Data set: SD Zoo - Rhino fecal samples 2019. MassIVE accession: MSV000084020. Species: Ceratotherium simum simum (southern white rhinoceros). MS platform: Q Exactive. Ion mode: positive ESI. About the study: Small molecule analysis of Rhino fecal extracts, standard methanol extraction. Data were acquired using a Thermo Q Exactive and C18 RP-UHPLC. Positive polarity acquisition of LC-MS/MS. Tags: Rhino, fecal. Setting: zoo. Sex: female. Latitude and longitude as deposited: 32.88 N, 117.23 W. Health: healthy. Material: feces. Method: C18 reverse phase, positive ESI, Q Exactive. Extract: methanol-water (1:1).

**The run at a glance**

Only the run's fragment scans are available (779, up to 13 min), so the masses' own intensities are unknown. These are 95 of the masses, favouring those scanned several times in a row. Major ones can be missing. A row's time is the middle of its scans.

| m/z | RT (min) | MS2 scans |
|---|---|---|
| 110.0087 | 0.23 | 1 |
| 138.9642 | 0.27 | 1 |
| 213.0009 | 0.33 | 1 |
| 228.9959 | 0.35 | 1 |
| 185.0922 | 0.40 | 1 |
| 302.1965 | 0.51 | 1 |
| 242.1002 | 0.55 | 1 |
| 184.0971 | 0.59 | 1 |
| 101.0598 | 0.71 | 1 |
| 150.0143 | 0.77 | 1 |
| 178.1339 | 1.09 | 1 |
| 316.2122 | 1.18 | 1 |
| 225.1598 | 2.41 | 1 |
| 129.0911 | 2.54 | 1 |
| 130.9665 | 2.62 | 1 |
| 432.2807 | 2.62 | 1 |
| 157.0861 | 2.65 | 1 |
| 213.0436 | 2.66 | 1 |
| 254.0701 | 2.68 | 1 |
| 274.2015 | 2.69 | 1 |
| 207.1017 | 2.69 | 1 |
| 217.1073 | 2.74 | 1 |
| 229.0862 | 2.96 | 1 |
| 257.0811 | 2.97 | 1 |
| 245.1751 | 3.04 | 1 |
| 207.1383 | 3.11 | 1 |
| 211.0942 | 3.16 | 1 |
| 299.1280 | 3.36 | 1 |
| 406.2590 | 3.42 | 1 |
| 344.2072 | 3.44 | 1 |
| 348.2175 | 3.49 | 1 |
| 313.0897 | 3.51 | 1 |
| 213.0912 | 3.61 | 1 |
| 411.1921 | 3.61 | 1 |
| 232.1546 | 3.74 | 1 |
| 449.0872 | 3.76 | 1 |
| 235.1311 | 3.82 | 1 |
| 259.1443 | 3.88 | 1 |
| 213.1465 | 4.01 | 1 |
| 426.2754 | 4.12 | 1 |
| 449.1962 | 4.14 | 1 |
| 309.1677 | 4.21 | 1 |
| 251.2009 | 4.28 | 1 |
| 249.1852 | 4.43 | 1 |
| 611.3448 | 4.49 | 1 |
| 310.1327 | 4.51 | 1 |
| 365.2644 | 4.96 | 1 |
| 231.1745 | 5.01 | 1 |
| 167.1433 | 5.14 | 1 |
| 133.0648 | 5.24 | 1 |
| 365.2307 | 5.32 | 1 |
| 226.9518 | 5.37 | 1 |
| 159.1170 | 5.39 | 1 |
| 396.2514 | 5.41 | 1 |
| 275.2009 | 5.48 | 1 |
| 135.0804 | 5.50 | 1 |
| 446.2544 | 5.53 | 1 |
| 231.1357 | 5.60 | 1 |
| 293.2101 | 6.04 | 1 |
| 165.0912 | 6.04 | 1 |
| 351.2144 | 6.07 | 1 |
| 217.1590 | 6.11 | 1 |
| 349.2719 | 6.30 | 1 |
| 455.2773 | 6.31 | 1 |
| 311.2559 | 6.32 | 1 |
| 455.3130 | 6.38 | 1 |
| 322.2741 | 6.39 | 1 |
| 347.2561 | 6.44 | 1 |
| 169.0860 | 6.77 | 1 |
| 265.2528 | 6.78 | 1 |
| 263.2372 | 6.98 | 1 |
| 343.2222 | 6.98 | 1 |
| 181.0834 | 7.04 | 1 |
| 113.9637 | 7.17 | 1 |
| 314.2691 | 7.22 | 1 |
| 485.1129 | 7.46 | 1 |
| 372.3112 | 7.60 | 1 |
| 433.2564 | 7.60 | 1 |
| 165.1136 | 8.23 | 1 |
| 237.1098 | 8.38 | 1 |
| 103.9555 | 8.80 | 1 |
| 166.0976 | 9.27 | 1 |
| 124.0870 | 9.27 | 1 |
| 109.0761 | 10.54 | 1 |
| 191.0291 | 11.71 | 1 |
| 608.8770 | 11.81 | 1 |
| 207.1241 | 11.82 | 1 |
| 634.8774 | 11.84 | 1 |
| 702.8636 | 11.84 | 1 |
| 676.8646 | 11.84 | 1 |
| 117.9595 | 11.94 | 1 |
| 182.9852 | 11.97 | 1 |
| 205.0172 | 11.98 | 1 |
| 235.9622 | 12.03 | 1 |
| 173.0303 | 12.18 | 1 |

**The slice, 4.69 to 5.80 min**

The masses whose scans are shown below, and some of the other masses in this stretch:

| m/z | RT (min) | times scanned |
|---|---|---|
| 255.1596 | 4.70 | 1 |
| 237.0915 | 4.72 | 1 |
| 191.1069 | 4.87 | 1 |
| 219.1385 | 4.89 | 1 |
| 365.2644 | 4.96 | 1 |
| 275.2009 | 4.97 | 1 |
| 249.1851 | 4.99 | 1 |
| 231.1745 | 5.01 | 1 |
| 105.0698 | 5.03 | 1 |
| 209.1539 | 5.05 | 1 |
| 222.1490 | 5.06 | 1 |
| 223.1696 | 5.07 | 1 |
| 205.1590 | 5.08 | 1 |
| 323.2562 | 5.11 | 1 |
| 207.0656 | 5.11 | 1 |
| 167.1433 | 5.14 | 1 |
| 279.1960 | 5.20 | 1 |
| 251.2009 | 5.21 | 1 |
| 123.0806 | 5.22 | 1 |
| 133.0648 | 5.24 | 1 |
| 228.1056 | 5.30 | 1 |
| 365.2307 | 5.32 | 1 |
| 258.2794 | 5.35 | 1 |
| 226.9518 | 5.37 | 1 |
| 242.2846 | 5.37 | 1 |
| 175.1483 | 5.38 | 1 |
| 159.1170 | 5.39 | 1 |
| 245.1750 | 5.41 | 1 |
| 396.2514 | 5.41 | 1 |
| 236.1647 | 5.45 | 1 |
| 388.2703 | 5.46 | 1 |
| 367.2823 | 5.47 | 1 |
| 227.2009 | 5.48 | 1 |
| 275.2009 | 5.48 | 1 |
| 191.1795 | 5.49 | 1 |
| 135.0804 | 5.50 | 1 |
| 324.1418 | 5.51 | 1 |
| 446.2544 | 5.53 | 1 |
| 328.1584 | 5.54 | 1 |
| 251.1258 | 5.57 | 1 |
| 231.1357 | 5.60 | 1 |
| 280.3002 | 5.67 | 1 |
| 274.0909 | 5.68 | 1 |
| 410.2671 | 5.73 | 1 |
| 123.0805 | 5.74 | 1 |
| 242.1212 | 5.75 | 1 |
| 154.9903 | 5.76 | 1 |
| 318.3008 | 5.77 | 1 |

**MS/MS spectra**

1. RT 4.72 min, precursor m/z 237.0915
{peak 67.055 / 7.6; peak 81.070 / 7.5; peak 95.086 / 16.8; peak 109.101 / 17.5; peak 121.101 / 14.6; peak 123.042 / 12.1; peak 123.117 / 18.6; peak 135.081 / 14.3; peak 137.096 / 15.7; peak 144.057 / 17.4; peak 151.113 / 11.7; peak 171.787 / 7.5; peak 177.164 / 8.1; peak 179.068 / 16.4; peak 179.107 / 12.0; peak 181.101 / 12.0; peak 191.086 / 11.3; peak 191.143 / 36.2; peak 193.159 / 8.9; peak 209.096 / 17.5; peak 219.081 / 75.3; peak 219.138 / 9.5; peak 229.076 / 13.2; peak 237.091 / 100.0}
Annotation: Tentative composition C16H13O2+. This scan alone may not settle the call.

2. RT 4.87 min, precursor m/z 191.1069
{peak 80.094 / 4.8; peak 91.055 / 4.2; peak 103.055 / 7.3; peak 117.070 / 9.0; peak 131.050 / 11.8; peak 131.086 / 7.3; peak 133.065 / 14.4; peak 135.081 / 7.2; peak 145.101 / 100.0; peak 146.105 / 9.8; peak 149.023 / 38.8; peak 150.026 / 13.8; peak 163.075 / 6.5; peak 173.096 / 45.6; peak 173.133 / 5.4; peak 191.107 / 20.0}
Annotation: Likely formula C12H14O2 ([M+H]+, ion C12H15O2+). Estimated probability 0.82.
Peak assignments: 91.055: C7H7+; 103.055: C8H7+ (C4H8O2 lost); 117.070: C9H9+ (C3H6O2 lost); 131.050: C9H7O+ (C3H8O lost); 131.086: C10H11+ (C2H4O2 lost); 133.065: C9H9O+ (C3H6O lost); 135.081: C9H11O+ (C3H4O lost); 145.101: C11H13+ (CH2O2 lost); 163.075: C10H11O2+ (C2H4 lost); 173.096: C12H13O+ (H2O lost); 191.107: C12H15O2+ precursor
Possible structures for C12H14O2 [M+H]+ (probability): Butylphthalide, CCCCC1OC(=O)c2ccccc21: 23%; other: 77%

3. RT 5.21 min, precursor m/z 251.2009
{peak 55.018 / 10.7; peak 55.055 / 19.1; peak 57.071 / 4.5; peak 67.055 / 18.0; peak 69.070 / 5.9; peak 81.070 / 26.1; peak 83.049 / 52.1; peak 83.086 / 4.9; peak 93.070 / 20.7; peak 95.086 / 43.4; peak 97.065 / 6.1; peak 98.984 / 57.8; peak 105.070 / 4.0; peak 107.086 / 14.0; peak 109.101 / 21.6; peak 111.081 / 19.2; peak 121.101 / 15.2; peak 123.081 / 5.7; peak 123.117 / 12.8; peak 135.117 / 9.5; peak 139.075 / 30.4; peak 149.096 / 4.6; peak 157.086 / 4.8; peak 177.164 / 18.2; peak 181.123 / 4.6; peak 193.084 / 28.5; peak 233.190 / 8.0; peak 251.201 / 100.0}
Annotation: Ion formula C16H27O2+; adduct and structure open. Estimated probability 1.00.
Peak assignments: 55.018: C3H3O+; 55.055: C4H7+; 57.071: C4H9+; 67.055: C5H7+; 69.070: C5H9+; 81.070: C6H9+; 83.049: C5H7O+; 83.086: C6H11+; 93.070: C7H9+; 95.086: C7H11+; 97.065: C6H9O+; 105.070: C8H9+; 107.086: C8H11+; 109.101: C8H13+; 111.081: C7H11O+; 121.101: C9H13+; 123.081: C8H11O+; 123.117: C9H15+; 135.117: C10H15+; 139.075: C8H11O2+; 149.096: C10H13O+; 177.164: C13H21+ (C3H6O2 lost); 181.123: C11H17O2+ (C5H10 lost); 233.190: C16H25O+ (H2O lost); 251.201: C16H27O2+ precursor

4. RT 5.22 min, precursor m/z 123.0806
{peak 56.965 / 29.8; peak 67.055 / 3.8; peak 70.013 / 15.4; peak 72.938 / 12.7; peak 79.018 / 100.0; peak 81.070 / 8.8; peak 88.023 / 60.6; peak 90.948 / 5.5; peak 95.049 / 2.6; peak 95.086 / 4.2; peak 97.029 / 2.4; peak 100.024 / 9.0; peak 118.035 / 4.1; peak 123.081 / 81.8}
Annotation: Likely formula C8H10O ([M+H]+, ion C8H11O+).

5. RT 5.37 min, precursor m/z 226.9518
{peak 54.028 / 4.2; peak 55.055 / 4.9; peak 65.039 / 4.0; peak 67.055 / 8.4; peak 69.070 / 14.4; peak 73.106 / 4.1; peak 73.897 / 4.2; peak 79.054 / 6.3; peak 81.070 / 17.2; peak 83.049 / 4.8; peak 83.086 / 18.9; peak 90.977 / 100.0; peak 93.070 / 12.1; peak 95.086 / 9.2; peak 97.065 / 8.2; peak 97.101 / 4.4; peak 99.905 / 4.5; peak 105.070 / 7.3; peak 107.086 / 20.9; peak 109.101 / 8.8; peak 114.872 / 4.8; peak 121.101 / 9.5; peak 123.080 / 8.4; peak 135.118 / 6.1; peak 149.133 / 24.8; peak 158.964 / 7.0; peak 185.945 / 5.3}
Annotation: No formula scored well. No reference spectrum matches.

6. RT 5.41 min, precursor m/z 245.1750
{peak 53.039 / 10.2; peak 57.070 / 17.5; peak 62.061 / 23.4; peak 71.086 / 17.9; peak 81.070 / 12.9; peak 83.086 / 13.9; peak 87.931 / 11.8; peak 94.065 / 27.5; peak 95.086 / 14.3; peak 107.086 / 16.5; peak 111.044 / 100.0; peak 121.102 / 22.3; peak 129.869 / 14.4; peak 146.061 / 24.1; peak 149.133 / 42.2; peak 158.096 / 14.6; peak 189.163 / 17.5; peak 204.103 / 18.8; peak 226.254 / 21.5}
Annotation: Tentative composition C13H25O4+. Estimated probability 0.75.
Peak assignments: 53.039: C4H5+; 57.070: C4H9+; 71.086: C5H11+; 81.070: C6H9+; 83.086: C6H11+; 95.086: C7H11+; 107.086: C8H11+; 111.044: C6H7O2+; 121.102: C9H13+; 149.133: C11H17+
Possible structures for C13H24O4 [M+H]+ (probability): 12-methoxy-12-oxododecanoic acid, COC(=O)CCCCCCCCCCC(=O)O: 13%; CC(C)OC1COC2C(OC(C)(C)C)COC12: 3%; other: 84%

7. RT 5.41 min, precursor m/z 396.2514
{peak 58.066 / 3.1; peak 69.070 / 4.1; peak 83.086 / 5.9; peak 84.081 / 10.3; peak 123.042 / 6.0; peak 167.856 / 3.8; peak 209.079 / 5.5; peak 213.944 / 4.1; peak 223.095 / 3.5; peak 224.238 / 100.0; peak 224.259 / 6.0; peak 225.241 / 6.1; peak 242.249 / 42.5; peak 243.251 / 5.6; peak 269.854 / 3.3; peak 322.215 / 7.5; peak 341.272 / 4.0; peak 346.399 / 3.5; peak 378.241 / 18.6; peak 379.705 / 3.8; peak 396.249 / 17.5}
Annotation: Likely formula C18H38NO6P ([M+H]+, ion C18H39NO6P+). Estimated probability 0.79.
Peak assignments: 69.070: C5H9+; 83.086: C6H11+; 84.081: C5H10N+; 224.238: C15H30N+; 242.249: C15H32NO+; 322.215: C15H33NO4P+ (C3H6O2 lost); 378.241: C18H37NO5P+ (H2O lost); 396.249: C18H39NO6P+ precursor

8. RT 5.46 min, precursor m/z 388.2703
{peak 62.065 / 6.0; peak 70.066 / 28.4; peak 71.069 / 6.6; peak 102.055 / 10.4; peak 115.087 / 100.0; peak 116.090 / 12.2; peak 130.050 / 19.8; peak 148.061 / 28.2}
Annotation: Tentative composition C20H38NO6+. This scan alone may not settle the call. Some main peaks are unassigned, so the spectrum may be mixed.

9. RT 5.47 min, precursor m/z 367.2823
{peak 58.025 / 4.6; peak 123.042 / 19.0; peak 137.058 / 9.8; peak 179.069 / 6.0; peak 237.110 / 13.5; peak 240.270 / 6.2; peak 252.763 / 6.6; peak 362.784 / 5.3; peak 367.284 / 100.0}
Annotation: Tentative composition C20H40NaO4+. This scan alone may not settle the call.

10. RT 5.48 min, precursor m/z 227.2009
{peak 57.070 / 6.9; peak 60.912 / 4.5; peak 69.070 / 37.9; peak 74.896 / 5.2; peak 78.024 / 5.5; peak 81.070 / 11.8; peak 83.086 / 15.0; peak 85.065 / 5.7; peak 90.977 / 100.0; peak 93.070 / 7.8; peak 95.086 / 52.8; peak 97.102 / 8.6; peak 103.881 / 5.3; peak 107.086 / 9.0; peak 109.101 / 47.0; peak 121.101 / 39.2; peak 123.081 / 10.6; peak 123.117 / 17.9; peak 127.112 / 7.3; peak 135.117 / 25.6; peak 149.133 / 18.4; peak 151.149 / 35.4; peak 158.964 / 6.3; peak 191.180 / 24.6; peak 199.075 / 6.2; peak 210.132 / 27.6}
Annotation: Likely formula C14H26O2 ([M+H]+, ion C14H27O2+). Estimated probability 0.92.
Peak assignments: 57.070: C4H9+; 69.070: C5H9+; 81.070: C6H9+; 83.086: C6H11+; 85.065: C5H9O+; 93.070: C7H9+; 95.086: C7H11+; 97.102: C7H13+; 107.086: C8H11+; 109.101: C8H13+; 121.101: C9H13+; 123.081: C8H11O+; 123.117: C9H15+; 127.112: C8H15O+; 149.133: C11H17+; 151.149: C11H19+ (C3H8O2 lost); 191.180: C14H23+ (2 H2O lost)

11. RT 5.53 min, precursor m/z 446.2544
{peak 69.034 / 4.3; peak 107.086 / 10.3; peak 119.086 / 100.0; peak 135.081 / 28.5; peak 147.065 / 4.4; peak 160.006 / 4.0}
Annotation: Likely formula C25H32O6 ([M+NH4]+, ion C25H36NO6+). Estimated probability 0.89.
Peak assignments: 69.034: C4H5O+; 107.086: C8H11+; 119.086: C9H11+; 135.081: C9H11O+; 147.065: C6H11O4+
Possible structures for C25H32O6 [M+NH4]+ (probability): Cc1ccc(C2OC(C(O)CO)C3OC(c4ccc(C)c(C)c4)OC(C)C3O2)cc1C: 13%; Cc1ccc(C2OC3COC(c4ccc(C(C)C)cc4)OC3C(C(O)CO)O2)cc1C: 9%; Cc1ccc(C2OCC3OC(c4ccc(C(C)C)cc4)OC(C(O)CO)C3O2)cc1C: 5%; other: 73%

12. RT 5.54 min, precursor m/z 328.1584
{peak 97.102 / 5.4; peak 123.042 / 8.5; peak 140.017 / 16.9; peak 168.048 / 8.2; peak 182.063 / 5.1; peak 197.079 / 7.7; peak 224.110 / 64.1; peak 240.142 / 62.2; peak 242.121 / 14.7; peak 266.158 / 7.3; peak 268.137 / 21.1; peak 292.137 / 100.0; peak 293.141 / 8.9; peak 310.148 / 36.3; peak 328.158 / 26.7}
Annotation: Tentative composition C16H26NO4S+. Estimated probability 0.84.
Peak assignments: 97.102: C7H13+; 140.017: C6H6NOS+; 168.048: C8H10NOS+; 182.063: C9H12NOS+; 224.110: C12H18NOS+; 240.142: C13H22NOS+ (C3H4O3 lost); 242.121: C12H20NO2S+ (C4H6O2 lost); 266.158: C15H24NOS+ (CH2O3 lost); 268.137: C14H22NO2S+ (C2H4O2 lost); 292.137: C16H22NO2S+ (2 H2O lost); 310.148: C16H24NO3S+ (H2O lost); 328.158: C16H26NO4S+ precursor

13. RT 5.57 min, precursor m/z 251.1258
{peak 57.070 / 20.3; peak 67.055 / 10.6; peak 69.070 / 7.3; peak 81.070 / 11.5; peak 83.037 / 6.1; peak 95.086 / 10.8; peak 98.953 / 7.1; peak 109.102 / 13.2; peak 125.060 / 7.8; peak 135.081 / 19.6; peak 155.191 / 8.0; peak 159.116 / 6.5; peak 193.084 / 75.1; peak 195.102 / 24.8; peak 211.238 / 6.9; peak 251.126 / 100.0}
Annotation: Ion formula C12H20NaO4+; adduct and structure open. This scan alone may not settle the call. Estimated probability 0.93.
Peak assignments: 57.070: C4H9+; 67.055: C5H7+; 69.070: C5H9+; 81.070: C6H9+; 95.086: C7H11+; 109.102: C8H13+; 125.060: C7H9O2+; 135.081: C9H11O+; 159.116: C12H15+; 193.084: C9H14NaO3+ (C3H6O lost); 195.102: C11H15O3+; 251.126: C12H20NaO4+ precursor

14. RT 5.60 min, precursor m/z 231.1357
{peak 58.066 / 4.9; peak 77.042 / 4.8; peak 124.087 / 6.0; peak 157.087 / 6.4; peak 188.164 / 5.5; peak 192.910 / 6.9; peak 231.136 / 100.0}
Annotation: Tentative composition C13H20NaO2+. Another ion of the same compound would help confirm this.

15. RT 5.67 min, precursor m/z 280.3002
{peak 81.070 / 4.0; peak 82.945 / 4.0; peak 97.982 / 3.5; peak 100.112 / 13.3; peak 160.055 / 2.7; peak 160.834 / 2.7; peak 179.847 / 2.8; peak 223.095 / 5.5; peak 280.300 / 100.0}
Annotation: Tentative composition C19H38N+.

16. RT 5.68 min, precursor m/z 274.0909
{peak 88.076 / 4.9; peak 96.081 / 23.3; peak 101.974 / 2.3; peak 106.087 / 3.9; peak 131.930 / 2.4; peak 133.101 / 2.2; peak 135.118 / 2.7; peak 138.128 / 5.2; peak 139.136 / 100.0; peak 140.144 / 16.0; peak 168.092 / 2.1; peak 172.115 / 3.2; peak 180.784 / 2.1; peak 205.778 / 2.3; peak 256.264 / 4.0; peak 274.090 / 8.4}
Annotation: Fragments with one fitting formula: 96.081 C6H10N+. No formula scored well. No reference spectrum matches.

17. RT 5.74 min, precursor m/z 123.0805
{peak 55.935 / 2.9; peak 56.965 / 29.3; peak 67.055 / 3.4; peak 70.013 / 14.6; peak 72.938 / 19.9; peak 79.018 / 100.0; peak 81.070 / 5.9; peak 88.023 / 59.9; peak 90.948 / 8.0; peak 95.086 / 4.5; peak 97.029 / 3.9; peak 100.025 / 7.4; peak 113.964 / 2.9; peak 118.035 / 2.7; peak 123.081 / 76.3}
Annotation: Likely formula C8H10O ([M+H]+, ion C8H11O+).

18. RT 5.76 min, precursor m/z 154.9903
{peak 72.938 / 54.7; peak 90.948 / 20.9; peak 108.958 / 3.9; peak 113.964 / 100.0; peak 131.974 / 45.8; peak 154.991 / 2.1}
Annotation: Likely inorganic or metal-containing ion. Estimated probability 0.80.

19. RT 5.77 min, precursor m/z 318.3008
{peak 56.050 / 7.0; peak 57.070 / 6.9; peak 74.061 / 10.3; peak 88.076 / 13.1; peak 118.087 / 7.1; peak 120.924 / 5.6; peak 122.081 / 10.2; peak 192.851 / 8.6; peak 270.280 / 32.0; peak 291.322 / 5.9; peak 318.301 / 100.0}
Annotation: [M+H]+ of C18H39NO3; a weak lead is N,N-bis(2-hydroxyethyl)tetradecan-1-amine oxide, CCCCCCCCCCCCCC[N+]([O-])(CCO)CCO or something close to it. Estimated probability 0.66. Likely class: Organonitrogen compounds.
Peak assignments: 56.050: C3H6N+; 57.070: C4H9+; 74.061: C3H8NO+; 88.076: C4H10NO+; 118.087: C5H12NO2+; 122.081: C4H12NO3+; 270.280: C17H36NO+ (CH4O2 lost); 318.301: C18H40NO3+ precursor

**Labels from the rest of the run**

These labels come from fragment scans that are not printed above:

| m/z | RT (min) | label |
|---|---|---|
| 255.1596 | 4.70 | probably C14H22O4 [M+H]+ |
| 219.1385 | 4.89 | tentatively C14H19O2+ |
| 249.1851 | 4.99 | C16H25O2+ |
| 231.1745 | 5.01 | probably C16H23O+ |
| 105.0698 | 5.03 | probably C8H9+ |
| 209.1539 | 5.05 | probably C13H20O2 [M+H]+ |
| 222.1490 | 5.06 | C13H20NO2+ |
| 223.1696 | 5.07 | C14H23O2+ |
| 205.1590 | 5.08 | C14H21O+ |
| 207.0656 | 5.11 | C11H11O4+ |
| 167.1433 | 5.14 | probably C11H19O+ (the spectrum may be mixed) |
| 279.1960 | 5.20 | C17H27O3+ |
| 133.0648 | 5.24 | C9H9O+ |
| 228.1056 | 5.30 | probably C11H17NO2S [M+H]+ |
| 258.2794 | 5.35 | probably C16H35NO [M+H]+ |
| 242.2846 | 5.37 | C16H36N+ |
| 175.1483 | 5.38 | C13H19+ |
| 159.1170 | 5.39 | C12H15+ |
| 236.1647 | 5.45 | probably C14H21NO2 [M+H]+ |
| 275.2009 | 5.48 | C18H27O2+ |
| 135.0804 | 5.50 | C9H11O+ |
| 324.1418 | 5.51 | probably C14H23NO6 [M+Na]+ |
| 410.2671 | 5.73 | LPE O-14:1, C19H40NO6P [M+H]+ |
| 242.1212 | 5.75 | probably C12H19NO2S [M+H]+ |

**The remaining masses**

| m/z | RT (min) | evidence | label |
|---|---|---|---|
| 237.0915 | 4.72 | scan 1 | tentatively C16H13O2+ |
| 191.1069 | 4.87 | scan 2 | probably C12H14O2 [M+H]+ |
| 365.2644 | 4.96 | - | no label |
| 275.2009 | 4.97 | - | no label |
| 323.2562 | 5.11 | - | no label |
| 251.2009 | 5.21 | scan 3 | C16H27O2+ |
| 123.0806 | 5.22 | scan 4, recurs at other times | probably C8H10O [M+H]+ (perhaps background, or a peak's tail) |
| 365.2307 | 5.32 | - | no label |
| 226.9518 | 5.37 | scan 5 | no label |
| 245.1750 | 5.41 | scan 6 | tentatively C13H25O4+ |
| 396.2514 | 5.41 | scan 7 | probably C18H38NO6P [M+H]+ |
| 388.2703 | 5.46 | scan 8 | tentatively C20H38NO6+ (the spectrum may be mixed) |
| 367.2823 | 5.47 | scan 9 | tentatively C20H40NaO4+ |
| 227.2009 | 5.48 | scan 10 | probably C14H26O2 [M+H]+ |
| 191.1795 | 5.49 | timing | probably [M+H-2H2O]+ of the molecule that gives 227.2009 (C14H26O2) |
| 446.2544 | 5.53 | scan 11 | probably C25H32O6 [M+NH4]+ |
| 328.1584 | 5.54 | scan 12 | tentatively C16H26NO4S+ |
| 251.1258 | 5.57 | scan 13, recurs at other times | probably C12H20NaO4+ (perhaps background, or a peak's tail) |
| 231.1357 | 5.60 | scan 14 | tentatively C13H20NaO2+ |
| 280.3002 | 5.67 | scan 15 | tentatively C19H38N+ |
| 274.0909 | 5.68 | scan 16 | no label |
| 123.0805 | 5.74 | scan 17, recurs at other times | probably C8H10O [M+H]+ (perhaps background, or a peak's tail) |
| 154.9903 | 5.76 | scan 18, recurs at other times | probably an inorganic or metal-containing ion (perhaps background, or a peak's tail) |
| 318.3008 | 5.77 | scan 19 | tentatively N,N-bis(2-hydroxyethyl)tetradecan-1-amine oxide or an isomer, C18H39NO3 [M+H]+, usually a lab contaminant |

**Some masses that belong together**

- At 5.48 min, 2 masses probably come from one molecule, C14H26O2: 227.2009 [M+H]+ and 191.1795 [M+H-2H2O]+.